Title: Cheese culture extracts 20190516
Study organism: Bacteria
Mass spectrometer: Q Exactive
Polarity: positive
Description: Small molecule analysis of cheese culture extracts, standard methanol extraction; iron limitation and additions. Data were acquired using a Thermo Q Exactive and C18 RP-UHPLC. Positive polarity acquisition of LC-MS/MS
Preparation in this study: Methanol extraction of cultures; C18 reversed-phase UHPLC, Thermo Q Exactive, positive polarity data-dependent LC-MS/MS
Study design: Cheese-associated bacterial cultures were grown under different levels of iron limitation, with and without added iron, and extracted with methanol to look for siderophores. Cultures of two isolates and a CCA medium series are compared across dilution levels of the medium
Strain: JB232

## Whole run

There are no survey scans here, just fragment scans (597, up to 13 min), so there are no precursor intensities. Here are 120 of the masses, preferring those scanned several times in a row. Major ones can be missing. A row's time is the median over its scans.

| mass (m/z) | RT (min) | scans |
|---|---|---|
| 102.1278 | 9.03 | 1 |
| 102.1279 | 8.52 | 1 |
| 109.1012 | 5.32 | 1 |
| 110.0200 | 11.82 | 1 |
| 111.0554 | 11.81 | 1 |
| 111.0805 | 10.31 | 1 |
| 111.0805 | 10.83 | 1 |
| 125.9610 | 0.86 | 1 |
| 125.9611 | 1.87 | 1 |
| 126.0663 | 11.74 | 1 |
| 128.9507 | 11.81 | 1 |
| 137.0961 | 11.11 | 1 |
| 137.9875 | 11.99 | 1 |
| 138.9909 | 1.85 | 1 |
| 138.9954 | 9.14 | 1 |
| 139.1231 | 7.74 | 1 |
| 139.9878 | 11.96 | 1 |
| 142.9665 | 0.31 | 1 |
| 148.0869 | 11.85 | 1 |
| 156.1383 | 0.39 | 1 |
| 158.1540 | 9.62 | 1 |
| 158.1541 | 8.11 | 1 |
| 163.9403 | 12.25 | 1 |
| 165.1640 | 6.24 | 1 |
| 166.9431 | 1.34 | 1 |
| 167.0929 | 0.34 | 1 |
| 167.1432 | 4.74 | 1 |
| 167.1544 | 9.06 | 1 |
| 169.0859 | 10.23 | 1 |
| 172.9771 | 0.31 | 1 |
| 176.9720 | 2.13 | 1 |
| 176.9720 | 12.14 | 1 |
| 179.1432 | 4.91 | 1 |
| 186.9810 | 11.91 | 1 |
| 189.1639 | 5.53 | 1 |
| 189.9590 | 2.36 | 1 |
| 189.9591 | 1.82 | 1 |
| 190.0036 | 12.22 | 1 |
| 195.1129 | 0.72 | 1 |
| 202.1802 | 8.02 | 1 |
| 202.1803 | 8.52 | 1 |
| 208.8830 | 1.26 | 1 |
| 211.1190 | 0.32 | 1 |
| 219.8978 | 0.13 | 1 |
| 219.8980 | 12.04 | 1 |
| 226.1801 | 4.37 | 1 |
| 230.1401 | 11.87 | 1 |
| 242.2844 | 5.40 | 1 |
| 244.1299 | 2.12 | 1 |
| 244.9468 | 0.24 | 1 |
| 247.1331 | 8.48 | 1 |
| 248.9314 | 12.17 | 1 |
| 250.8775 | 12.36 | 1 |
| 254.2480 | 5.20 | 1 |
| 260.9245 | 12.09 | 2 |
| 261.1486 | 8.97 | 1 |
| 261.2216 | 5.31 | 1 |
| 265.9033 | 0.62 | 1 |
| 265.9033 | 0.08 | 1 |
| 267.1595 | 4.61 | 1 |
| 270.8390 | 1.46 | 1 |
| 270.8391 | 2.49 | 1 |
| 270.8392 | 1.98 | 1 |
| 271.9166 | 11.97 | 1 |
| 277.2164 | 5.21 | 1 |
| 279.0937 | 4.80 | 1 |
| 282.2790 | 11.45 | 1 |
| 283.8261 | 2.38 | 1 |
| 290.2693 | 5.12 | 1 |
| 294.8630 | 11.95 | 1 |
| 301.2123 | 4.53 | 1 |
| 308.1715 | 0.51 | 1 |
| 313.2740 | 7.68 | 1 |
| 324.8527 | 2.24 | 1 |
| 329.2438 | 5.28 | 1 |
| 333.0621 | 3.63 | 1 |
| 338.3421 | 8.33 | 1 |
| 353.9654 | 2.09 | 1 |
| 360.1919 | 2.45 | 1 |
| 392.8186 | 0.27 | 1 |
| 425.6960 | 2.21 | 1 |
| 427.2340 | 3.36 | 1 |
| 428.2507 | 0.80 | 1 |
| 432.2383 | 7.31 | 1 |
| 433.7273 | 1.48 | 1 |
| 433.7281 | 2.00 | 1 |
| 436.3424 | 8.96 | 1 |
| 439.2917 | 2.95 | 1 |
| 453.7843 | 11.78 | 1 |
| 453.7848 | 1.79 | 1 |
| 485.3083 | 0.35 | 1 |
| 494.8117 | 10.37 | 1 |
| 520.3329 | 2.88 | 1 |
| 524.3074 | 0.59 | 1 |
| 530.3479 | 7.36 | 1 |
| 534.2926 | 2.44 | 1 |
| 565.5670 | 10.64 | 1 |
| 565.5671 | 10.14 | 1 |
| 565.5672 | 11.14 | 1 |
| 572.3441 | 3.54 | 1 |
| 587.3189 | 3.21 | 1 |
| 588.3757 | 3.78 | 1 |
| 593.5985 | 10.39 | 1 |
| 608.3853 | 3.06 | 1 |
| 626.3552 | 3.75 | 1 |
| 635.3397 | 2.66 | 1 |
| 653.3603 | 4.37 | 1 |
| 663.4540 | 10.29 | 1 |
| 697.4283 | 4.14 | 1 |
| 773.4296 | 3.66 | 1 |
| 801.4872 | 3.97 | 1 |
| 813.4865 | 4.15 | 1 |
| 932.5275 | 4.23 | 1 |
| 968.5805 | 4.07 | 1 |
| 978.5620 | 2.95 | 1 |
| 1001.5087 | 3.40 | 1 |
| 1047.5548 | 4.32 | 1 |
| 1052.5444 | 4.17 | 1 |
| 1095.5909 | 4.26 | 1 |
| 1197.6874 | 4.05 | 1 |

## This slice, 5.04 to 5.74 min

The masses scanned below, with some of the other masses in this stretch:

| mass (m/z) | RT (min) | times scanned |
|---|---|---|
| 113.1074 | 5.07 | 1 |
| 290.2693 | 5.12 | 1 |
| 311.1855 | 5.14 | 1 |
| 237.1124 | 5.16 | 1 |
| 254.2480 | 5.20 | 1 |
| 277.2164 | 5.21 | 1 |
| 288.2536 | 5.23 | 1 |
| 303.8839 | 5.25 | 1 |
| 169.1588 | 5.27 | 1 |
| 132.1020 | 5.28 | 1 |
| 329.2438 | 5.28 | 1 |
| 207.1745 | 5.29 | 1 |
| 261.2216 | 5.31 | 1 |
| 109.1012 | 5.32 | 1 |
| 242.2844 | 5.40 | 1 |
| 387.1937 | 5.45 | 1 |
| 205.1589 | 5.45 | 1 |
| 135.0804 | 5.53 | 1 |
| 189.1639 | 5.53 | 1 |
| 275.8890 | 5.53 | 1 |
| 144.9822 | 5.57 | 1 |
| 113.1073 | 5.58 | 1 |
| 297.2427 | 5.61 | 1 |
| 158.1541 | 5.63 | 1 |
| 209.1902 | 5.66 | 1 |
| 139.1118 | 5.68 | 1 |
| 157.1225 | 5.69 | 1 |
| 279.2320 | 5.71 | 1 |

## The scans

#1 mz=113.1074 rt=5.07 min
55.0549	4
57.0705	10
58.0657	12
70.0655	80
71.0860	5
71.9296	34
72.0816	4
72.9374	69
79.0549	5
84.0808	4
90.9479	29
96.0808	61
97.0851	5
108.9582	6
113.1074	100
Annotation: Tentative composition C6H13N2+. This spectrum alone may not be enough to confirm it.
Fragment ions: 113.1074 = C6H13N2+ precursor | 96.0808 = C6H10N+ (NH3 lost) | 84.0808 = C5H10N+ (CH3N lost) | 72.0816 = C4H10N+ (C2H3N lost) | 71.0860 = C5H11+ (CH2N2 lost) | 70.0655 = C4H8N+ (C2H5N lost) | 58.0657 = C3H8N+ (C3H5N lost) | 57.0705 = C4H9+ (C2H4N2 lost) | 55.0549 = C4H7+ (C2H6N2 lost)

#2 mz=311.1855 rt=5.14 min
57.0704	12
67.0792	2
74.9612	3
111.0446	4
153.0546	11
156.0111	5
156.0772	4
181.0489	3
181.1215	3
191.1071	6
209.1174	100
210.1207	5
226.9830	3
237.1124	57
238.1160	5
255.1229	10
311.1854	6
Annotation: C17H27O5+; most likely C17H26O5 as [M+H]+. No structure assigned.
Fragment ions: 311.1854 = C17H27O5+ precursor | 255.1229 = C13H19O5+ (C4H8 lost) | 237.1124 = C13H17O4+ (C4H10O lost) | 209.1174 = C12H17O3+ | 191.1071 = C12H15O2+ | 153.0546 = C8H9O3+ | 57.0704 = C4H9+

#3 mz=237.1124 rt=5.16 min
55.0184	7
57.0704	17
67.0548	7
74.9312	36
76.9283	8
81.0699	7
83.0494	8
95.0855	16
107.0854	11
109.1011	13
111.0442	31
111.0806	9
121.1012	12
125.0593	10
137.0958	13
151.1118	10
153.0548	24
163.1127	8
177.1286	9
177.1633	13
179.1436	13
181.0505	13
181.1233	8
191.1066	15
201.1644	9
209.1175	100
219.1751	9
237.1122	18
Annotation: Ion formula C13H17O4+; adduct and structure open.
Fragment ions: 237.1122 = C13H17O4+ precursor | 209.1175 = C12H17O3+ (CO lost) | 191.1066 = C12H15O2+ (CH2O2 lost) | 181.1233 = C11H17O2+ (C2O2 lost) | 181.0505 = C9H9O4+ (C4H8 lost) | 163.1127 = C11H15O+ (C2H2O3 lost) | 153.0548 = C8H9O3+ (C5H8O lost) | 151.1118 = C10H15O+ (C3H2O3 lost) | 137.0958 = C9H13O+ | 125.0593 = C7H9O2+ | 121.1012 = C9H13+ | 111.0806 = C7H11O+ | 111.0442 = C6H7O2+ | 109.1011 = C8H13+ | 107.0854 = C8H11+ | 95.0855 = C7H11+ | 83.0494 = C5H7O+ | 81.0699 = C6H9+ | 67.0548 = C5H7+ | 57.0704 = C4H9+ | 55.0184 = C3H3O+
Chance of each structure for C13H16O4 [M+H]+: 0.11 CC1(C)CC(=O)C2=C(C1)OC1OC(=O)CC21C | 0.06 CC1(C)CC(=O)C2=C(C1)OC1(CCC(=O)O1)C2 | 0.83 something else

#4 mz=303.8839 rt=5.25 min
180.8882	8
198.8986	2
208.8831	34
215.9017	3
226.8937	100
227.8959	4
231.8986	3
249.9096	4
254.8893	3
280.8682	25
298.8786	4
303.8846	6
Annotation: Likely inorganic or metal-containing ion.

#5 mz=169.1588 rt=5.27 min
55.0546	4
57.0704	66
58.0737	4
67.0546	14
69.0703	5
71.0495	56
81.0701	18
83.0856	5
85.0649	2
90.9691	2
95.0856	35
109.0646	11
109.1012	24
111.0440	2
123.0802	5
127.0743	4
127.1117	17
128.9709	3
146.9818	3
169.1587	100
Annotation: Ion formula C11H21O+; adduct and structure open.
Fragment ions: 169.1587 = C11H21O+ precursor | 127.1117 = C8H15O+ (C3H6 lost) | 109.1012 = C8H13+ (C3H8O lost) | 95.0856 = C7H11+ (C4H10O lost) | 83.0856 = C6H11+ (C5H10O lost) | 81.0701 = C6H9+ (C5H12O lost) | 71.0495 = C4H7O+ (C7H14 lost) | 69.0703 = C5H9+ | 67.0546 = C5H7+ | 57.0704 = C4H9+ | 55.0546 = C4H7+

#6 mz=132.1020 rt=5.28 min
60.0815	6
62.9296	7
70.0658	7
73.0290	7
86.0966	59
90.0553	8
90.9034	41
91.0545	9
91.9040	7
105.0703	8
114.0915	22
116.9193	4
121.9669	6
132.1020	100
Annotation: C6H14NO2+; most likely C6H13NO2 as [M+H]+. No structure assigned.
Fragment ions: 132.1020 = C6H14NO2+ precursor | 114.0915 = C6H12NO+ (H2O lost) | 90.0553 = C3H8NO2+ (C3H6 lost) | 86.0966 = C5H12N+ (CH2O2 lost) | 73.0290 = C3H5O2+ (C3H9N lost) | 70.0658 = C4H8N+ (C2H6O2 lost) | 60.0815 = C3H10N+ (C3H4O2 lost)

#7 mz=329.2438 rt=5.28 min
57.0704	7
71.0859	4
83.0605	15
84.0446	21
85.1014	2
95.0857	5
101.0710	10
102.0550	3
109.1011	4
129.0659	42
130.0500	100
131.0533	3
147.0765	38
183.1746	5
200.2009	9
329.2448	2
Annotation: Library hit: CCCCCCCCCCCC(=O)NC(CCC(N)=O)C(=O)O; C17H32N2O4; [M+H]+. Branching and double-bond position are not determined by this spectrum.
Fragment ions: 329.2448 = C17H33N2O4+ precursor | 200.2009 = C12H26NO+ | 183.1746 = C12H23O+ | 147.0765 = C5H11N2O3+ | 130.0500 = C5H8NO3+ | 129.0659 = C5H9N2O2+ | 109.1011 = C8H13+ | 102.0550 = C4H8NO2+ | 101.0710 = C4H9N2O+ | 95.0857 = C7H11+ | 85.1014 = C6H13+ | 84.0446 = C4H6NO+ | 83.0605 = C4H7N2+ | 71.0859 = C5H11+ | 57.0704 = C4H9+

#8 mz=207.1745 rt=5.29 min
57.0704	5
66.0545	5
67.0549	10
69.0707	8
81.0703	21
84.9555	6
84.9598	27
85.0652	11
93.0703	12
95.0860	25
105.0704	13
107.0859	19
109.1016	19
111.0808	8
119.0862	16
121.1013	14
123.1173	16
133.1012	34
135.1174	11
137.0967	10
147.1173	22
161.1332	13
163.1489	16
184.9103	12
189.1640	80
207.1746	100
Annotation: Ion formula C14H23O+; adduct and structure open.
Fragment ions: 207.1746 = C14H23O+ precursor | 189.1640 = C14H21+ (H2O lost) | 163.1489 = C12H19+ (C2H4O lost) | 161.1332 = C12H17+ (C2H6O lost) | 147.1173 = C11H15+ (C3H8O lost) | 137.0967 = C9H13O+ (C5H10 lost) | 135.1174 = C10H15+ (C4H8O lost) | 133.1012 = C10H13+ (C4H10O lost) | 123.1173 = C9H15+ (C5H8O lost) | 121.1013 = C9H13+ (C5H10O lost) | 119.0862 = C9H11+ (C5H12O lost) | 111.0808 = C7H11O+ (C7H12 lost) | 109.1016 = C8H13+ (C6H10O lost) | 107.0859 = C8H11+ | 105.0704 = C8H9+ | 95.0860 = C7H11+ | 93.0703 = C7H9+ | 85.0652 = C5H9O+ | 81.0703 = C6H9+ | 69.0707 = C5H9+ | 67.0549 = C5H7+ | 57.0704 = C4H9+

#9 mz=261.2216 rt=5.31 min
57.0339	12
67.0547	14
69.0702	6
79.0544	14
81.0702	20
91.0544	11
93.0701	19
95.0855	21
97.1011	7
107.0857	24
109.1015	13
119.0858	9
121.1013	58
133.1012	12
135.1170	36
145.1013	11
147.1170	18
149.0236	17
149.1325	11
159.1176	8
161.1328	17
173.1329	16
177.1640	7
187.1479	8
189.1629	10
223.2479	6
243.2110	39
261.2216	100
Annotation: Ion formula C18H29O+; adduct and structure open. Class: Fatty Acyls.
Fragment ions: 261.2216 = C18H29O+ precursor | 243.2110 = C18H27+ (H2O lost) | 189.1629 = C14H21+ (C4H8O lost) | 187.1479 = C14H19+ (C4H10O lost) | 177.1640 = C13H21+ (C5H8O lost) | 173.1329 = C13H17+ (C5H12O lost) | 161.1328 = C12H17+ | 159.1176 = C12H15+ | 149.1325 = C11H17+ | 147.1170 = C11H15+ | 145.1013 = C11H13+ | 135.1170 = C10H15+ | 133.1012 = C10H13+ | 121.1013 = C9H13+ | 119.0858 = C9H11+ | 109.1015 = C8H13+ | 107.0857 = C8H11+ | 97.1011 = C7H13+ | 95.0855 = C7H11+ | 93.0701 = C7H9+ | 91.0544 = C7H7+ | 81.0702 = C6H9+ | 79.0544 = C6H7+ | 69.0702 = C5H9+ | 67.0547 = C5H7+ | 57.0339 = C3H5O+

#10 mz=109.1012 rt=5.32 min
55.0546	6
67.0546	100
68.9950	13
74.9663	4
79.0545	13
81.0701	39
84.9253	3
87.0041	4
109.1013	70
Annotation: Ion formula C8H13+; adduct and structure open.
Fragment ions: 109.1013 = C8H13+ precursor | 81.0701 = C6H9+ (C2H4 lost) | 79.0545 = C6H7+ (C2H6 lost) | 67.0546 = C5H7+ (C3H6 lost) | 55.0546 = C4H7+ (C4H6 lost)

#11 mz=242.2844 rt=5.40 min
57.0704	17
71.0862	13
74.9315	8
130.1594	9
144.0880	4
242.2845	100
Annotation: Ion formula C16H36N+; adduct and structure open. Class: Organonitrogen compounds.
Fragment ions: 242.2845 = C16H36N+ precursor | 130.1594 = C8H20N+ | 71.0862 = C5H11+ | 57.0704 = C4H9+

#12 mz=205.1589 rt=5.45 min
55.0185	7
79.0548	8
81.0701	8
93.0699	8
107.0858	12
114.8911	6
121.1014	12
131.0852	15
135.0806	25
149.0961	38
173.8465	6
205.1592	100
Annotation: Ion formula C14H21O+; adduct and structure open.
Fragment ions: 205.1592 = C14H21O+ precursor | 149.0961 = C10H13O+ (C4H8 lost) | 135.0806 = C9H11O+ (C5H10 lost) | 131.0852 = C10H11+ (C4H10O lost) | 121.1014 = C9H13+ (C5H8O lost) | 107.0858 = C8H11+ (C6H10O lost) | 93.0699 = C7H9+ | 81.0701 = C6H9+ | 79.0548 = C6H7+ | 55.0185 = C3H3O+

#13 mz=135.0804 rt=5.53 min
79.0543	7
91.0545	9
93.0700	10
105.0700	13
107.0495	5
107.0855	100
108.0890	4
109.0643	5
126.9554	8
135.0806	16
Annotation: Ion formula C9H11O+; adduct and structure open. Class: Benzene and substituted derivatives.
Fragment ions: 135.0806 = C9H11O+ precursor | 109.0643 = C7H9O+ (C2H2 lost) | 107.0855 = C8H11+ (CO lost) | 107.0495 = C7H7O+ (C2H4 lost) | 105.0700 = C8H9+ (CH2O lost) | 93.0700 = C7H9+ (C2H2O lost) | 91.0545 = C7H7+ (C2H4O lost) | 79.0543 = C6H7+ (C3H4O lost)

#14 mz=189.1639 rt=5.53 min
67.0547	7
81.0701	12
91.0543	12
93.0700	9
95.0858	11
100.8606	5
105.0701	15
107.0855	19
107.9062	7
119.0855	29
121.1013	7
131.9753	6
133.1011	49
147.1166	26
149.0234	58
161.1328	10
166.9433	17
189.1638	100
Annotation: Ion formula C14H21+; adduct and structure open.
Fragment ions: 189.1638 = C14H21+ precursor | 161.1328 = C12H17+ (C2H4 lost) | 147.1166 = C11H15+ (C3H6 lost) | 133.1011 = C10H13+ (C4H8 lost) | 121.1013 = C9H13+ (C5H8 lost) | 119.0855 = C9H11+ (C5H10 lost) | 107.0855 = C8H11+ (C6H10 lost) | 105.0701 = C8H9+ (C6H12 lost) | 95.0858 = C7H11+ (C7H10 lost) | 93.0700 = C7H9+ (C7H12 lost) | 91.0543 = C7H7+ (C7H14 lost) | 81.0701 = C6H9+ | 67.0547 = C5H7+
Chance of each structure for C14H22O [M+H-H2O]+: 0.09 C=C(C)C1CCC2(C)CCC(O)C=C2C1 | 0.03 CC1(O)CCC2C=CCC3C(C21)C3(C)C (in silico) | 0.03 CC1=CC2(C=CC(C)O2)C(C(C)C)CC1 | 0.85 something else

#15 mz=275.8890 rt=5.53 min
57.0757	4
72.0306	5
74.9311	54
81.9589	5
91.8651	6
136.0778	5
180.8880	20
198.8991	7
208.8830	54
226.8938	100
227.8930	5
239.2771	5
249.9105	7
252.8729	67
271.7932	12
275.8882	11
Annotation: Likely inorganic or metal-containing ion.

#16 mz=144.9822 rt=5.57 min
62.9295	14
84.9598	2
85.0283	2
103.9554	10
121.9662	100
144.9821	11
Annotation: Likely inorganic or metal-containing ion.

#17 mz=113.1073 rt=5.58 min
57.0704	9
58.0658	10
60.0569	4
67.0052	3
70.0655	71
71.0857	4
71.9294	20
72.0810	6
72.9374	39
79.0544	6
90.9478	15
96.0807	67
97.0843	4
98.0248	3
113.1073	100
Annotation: C6H13N2+; most likely C6H12N2 as [M+H]+. No structure assigned.
Fragment ions: 113.1073 = C6H13N2+ precursor | 96.0807 = C6H10N+ (NH3 lost) | 72.0810 = C4H10N+ (C2H3N lost) | 71.0857 = C5H11+ (CH2N2 lost) | 70.0655 = C4H8N+ (C2H5N lost) | 58.0658 = C3H8N+ (C3H5N lost) | 57.0704 = C4H9+ (C2H4N2 lost)

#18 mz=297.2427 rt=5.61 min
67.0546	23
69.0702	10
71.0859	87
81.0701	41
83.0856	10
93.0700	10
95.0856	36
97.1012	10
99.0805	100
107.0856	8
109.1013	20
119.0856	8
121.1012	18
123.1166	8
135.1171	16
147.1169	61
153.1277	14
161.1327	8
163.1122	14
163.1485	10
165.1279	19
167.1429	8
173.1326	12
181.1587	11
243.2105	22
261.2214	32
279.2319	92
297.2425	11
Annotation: Ion formula C18H33O3+; adduct and structure open.
Fragment ions: 297.2425 = C18H33O3+ precursor | 279.2319 = C18H31O2+ (H2O lost) | 261.2214 = C18H29O+ (2 H2O lost) | 243.2105 = C18H27+ (3 H2O lost) | 181.1587 = C12H21O+ | 167.1429 = C11H19O+ | 165.1279 = C11H17O+ | 163.1485 = C12H19+ | 163.1122 = C11H15O+ | 161.1327 = C12H17+ | 153.1277 = C10H17O+ | 147.1169 = C11H15+ | 135.1171 = C10H15+ | 123.1166 = C9H15+ | 121.1012 = C9H13+ | 119.0856 = C9H11+ | 109.1013 = C8H13+ | 107.0856 = C8H11+ | 99.0805 = C6H11O+ | 97.1012 = C7H13+ | 95.0856 = C7H11+ | 93.0700 = C7H9+ | 83.0856 = C6H11+ | 81.0701 = C6H9+ | 71.0859 = C5H11+ | 69.0702 = C5H9+ | 67.0546 = C5H7+

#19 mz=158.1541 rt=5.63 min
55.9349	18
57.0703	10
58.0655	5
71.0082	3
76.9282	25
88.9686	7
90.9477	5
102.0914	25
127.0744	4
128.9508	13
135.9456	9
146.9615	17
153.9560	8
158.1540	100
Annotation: Tentative composition C9H20NO+.

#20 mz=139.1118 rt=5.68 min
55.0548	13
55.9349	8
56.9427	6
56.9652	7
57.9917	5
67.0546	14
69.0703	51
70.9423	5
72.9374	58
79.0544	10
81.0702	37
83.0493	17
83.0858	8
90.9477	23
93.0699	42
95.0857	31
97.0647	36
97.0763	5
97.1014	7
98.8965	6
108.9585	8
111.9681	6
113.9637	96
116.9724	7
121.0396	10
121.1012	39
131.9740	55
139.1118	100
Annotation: Tentative composition C9H15O+.
Fragment ions: 139.1118 = C9H15O+ precursor | 121.1012 = C9H13+ (H2O lost) | 97.1014 = C7H13+ (C2H2O lost) | 97.0647 = C6H9O+ (C3H6 lost) | 95.0857 = C7H11+ (C2H4O lost) | 93.0699 = C7H9+ (C2H6O lost) | 83.0858 = C6H11+ (C3H4O lost) | 83.0493 = C5H7O+ (C4H8 lost) | 81.0702 = C6H9+ (C3H6O lost) | 79.0544 = C6H7+ (C3H8O lost) | 69.0703 = C5H9+ (C4H6O lost) | 67.0546 = C5H7+ (C4H8O lost) | 55.0548 = C4H7+ (C5H8O lost)

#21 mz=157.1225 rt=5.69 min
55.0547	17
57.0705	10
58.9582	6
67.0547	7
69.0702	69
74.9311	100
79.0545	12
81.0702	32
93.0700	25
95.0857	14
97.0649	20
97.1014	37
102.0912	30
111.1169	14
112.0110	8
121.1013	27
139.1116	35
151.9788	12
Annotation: C9H17O2+; most likely C9H16O2 as [M+H]+. No structure assigned. Class: Lactones.
Fragment ions: 139.1116 = C9H15O+ (H2O lost) | 121.1013 = C9H13+ (2 H2O lost) | 111.1169 = C8H15+ (CH2O2 lost) | 97.1014 = C7H13+ (C2H4O2 lost) | 97.0649 = C6H9O+ (C3H8O lost) | 95.0857 = C7H11+ (C2H6O2 lost) | 93.0700 = C7H9+ | 81.0702 = C6H9+ (C3H8O2 lost) | 79.0545 = C6H7+ | 69.0702 = C5H9+ (C4H8O2 lost) | 67.0547 = C5H7+ (C4H10O2 lost) | 57.0705 = C4H9+ | 55.0547 = C4H7+
Chance of each structure for C9H16O2 [M+H]+: 0.27 Delta-nonalactone, CCCCC1CCCC(=O)O1 | 0.14 -Nonanolactone, CCCCCC1CCC(=O)O1 | 0.05 3-Methyl-4-octanolide, CCCCC1OC(=O)CC1C | 0.03 4-Hydroxynonenal, CCCCCC(O)C=CC=O | 0.51 something else

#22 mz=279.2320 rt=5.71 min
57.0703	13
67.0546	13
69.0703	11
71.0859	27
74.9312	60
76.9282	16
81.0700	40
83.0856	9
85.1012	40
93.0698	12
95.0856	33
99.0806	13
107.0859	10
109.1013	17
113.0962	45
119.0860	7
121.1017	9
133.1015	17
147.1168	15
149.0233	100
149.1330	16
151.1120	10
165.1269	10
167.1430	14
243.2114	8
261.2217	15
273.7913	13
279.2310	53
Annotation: Ion formula C18H31O2+; adduct and structure open.
Fragment ions: 279.2310 = C18H31O2+ precursor | 261.2217 = C18H29O+ (H2O lost) | 243.2114 = C18H27+ (2 H2O lost) | 167.1430 = C11H19O+ | 165.1269 = C11H17O+ | 151.1120 = C10H15O+ | 149.1330 = C11H17+ | 147.1168 = C11H15+ | 133.1015 = C10H13+ | 121.1017 = C9H13+ | 119.0860 = C9H11+ | 113.0962 = C7H13O+ | 109.1013 = C8H13+ | 107.0859 = C8H11+ | 99.0806 = C6H11O+ | 95.0856 = C7H11+ | 93.0698 = C7H9+ | 85.1012 = C6H13+ | 83.0856 = C6H11+ | 81.0700 = C6H9+ | 71.0859 = C5H11+ | 69.0703 = C5H9+ | 67.0546 = C5H7+ | 57.0703 = C4H9+

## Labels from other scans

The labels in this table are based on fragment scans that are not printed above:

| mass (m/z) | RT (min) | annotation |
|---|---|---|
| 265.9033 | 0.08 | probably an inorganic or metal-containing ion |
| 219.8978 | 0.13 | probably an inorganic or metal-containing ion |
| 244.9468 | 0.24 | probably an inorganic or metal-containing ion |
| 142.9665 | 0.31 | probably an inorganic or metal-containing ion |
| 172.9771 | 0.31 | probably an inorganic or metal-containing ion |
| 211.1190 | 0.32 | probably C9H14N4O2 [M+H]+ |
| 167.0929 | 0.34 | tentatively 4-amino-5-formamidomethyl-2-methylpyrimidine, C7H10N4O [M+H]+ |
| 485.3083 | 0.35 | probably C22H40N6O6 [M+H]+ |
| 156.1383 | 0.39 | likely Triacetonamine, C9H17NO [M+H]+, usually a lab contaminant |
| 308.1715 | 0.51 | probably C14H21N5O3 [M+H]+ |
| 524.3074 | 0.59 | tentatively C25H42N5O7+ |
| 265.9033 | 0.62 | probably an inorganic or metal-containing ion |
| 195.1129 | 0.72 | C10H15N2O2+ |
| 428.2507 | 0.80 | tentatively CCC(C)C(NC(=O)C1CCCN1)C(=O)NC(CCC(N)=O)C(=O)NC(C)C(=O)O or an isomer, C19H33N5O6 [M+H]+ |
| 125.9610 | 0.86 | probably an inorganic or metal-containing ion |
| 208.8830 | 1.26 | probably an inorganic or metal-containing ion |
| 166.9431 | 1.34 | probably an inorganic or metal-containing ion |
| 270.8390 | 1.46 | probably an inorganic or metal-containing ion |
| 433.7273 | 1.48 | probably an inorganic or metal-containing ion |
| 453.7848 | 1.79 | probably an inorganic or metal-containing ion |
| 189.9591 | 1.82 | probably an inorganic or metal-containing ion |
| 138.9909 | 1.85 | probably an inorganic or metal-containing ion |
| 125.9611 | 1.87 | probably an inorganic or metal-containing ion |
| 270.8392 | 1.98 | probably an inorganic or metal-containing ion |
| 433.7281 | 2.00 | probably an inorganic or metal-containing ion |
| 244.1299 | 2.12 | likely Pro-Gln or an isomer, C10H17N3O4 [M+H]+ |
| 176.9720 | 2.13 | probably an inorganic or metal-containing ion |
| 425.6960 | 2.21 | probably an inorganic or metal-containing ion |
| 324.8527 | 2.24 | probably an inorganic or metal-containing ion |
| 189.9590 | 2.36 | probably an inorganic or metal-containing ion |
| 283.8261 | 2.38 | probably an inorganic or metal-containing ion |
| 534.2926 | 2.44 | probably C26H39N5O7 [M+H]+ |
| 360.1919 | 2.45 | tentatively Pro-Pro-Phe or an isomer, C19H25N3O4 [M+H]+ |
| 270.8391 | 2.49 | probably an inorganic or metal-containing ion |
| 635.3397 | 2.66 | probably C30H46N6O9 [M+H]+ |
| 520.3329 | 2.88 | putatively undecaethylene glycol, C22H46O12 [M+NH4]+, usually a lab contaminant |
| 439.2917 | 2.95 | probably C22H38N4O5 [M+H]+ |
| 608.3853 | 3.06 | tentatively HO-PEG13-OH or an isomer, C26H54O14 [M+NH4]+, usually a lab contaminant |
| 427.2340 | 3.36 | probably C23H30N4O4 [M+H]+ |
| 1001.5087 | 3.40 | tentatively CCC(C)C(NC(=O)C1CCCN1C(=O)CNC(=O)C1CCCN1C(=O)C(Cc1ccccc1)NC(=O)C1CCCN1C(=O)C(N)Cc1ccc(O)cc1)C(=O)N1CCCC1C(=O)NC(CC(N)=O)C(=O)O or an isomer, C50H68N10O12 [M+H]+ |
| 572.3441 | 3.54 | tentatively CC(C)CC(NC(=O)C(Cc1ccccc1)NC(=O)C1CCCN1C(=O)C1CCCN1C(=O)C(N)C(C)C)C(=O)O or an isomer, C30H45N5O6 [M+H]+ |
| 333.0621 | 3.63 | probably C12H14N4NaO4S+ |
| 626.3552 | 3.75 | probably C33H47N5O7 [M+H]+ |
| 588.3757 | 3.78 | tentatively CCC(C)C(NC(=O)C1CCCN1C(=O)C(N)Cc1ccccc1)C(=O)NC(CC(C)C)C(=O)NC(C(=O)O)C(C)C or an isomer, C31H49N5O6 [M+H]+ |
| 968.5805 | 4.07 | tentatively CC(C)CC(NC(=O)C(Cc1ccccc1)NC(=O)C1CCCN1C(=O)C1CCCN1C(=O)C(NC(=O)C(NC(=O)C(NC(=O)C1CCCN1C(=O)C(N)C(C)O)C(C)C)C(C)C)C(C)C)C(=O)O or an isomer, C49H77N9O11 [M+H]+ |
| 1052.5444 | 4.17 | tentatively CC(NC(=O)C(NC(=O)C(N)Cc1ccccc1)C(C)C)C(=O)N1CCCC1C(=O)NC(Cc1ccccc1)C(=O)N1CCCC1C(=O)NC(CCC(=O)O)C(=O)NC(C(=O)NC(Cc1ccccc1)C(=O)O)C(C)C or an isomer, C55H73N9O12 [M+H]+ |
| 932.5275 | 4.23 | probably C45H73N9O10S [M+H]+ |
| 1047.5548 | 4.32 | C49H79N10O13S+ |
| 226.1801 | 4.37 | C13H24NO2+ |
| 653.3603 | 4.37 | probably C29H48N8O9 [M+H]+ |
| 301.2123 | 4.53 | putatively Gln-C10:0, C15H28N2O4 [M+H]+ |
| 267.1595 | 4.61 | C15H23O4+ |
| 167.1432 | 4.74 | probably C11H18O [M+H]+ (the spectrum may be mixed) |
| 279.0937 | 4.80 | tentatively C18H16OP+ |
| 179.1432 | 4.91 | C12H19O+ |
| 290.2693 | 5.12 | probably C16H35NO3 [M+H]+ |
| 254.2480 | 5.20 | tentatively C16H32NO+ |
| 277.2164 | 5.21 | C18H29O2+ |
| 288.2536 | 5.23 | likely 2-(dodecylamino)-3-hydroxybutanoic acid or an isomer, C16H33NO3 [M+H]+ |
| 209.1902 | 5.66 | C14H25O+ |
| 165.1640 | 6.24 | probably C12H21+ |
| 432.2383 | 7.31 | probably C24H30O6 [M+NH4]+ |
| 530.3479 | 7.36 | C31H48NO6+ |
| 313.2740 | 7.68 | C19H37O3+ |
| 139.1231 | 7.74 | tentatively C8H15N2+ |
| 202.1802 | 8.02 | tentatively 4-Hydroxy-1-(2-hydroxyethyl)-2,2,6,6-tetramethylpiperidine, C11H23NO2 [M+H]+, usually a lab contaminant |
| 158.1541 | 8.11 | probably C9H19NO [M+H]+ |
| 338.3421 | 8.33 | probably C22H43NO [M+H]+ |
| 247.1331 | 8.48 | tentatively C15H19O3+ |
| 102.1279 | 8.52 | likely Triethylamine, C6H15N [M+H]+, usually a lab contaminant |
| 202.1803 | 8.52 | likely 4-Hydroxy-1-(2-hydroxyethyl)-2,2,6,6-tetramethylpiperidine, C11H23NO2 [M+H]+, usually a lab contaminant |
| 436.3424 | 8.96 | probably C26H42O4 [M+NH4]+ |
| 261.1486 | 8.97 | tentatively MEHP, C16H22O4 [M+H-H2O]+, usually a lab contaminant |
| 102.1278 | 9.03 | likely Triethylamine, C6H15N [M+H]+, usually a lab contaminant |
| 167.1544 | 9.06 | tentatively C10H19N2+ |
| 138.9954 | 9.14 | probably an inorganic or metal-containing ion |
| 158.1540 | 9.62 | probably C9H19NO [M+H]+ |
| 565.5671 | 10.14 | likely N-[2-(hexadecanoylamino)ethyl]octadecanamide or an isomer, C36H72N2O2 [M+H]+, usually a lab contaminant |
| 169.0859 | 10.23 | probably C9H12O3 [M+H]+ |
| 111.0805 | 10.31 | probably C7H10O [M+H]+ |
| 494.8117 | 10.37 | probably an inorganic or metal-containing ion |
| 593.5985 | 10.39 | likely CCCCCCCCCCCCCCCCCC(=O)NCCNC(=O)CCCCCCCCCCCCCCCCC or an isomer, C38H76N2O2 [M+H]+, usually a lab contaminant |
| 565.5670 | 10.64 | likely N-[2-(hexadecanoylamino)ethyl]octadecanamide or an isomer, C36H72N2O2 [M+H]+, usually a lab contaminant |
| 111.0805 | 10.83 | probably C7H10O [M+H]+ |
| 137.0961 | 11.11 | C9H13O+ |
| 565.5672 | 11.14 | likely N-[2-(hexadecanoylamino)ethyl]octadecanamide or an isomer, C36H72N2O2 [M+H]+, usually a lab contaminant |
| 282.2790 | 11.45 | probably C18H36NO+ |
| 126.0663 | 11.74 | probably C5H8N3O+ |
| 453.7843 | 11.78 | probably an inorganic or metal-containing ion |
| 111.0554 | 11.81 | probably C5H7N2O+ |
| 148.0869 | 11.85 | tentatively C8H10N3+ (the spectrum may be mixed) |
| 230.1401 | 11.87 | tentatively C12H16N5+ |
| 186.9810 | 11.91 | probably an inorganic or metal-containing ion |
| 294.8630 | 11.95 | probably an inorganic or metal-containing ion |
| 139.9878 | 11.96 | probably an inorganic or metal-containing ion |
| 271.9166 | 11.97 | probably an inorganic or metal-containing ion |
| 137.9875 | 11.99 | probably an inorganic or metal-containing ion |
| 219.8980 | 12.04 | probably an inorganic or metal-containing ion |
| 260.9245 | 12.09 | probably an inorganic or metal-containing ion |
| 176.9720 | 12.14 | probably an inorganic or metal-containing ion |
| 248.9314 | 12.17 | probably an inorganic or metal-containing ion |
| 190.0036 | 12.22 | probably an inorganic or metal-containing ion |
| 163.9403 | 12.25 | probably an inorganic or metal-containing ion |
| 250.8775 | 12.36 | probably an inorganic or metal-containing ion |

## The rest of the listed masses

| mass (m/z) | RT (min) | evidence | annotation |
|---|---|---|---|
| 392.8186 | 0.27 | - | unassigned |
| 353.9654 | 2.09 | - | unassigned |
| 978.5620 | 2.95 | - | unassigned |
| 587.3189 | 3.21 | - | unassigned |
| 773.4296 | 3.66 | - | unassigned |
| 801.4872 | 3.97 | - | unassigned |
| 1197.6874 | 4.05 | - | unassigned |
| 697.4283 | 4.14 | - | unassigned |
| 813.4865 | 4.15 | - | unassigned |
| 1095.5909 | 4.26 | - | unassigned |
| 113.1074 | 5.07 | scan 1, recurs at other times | tentatively C6H13N2+ (perhaps background, or a peak's tail) |
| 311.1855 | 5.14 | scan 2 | probably C17H26O5 [M+H]+ |
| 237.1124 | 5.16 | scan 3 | C13H17O4+ |
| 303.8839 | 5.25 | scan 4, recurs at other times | probably an inorganic or metal-containing ion (perhaps background, or a peak's tail) |
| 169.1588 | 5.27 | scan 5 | C11H21O+ |
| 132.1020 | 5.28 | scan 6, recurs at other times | probably C6H13NO2 [M+H]+ (perhaps background, or a peak's tail) |
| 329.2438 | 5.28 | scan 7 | putatively CCCCCCCCCCCC(=O)NC(CCC(N)=O)C(=O)O or an isomer, C17H32N2O4 [M+H]+ |
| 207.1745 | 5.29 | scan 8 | C14H23O+ |
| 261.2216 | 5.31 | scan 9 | C18H29O+ |
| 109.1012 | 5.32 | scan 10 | C8H13+ |
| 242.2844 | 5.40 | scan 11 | C16H36N+ |
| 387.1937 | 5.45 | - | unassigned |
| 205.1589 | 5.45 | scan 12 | C14H21O+ |
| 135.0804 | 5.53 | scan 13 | C9H11O+ |
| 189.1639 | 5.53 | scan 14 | C14H21+ |
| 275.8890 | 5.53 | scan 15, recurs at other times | probably an inorganic or metal-containing ion (perhaps background, or a peak's tail) |
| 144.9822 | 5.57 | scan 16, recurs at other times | probably an inorganic or metal-containing ion (perhaps background, or a peak's tail) |
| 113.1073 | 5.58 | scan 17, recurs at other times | probably C6H12N2 [M+H]+ (perhaps background, or a peak's tail) |
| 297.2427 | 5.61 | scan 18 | C18H33O3+ |
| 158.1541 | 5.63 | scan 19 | tentatively C9H20NO+ |
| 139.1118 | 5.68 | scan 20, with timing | probably [M+H-H2O]+ of the molecule that gives 157.1225 (C9H16O2) |
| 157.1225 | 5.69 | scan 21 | probably C9H16O2 [M+H]+ |
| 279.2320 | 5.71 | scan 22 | C18H31O2+ |
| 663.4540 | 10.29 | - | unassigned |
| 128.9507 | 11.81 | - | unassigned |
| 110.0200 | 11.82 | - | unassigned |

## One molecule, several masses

- At 5.69 min, 2 masses probably come from one molecule, C9H16O2: 157.1225 [M+H]+ and 139.1118 [M+H-H2O]+.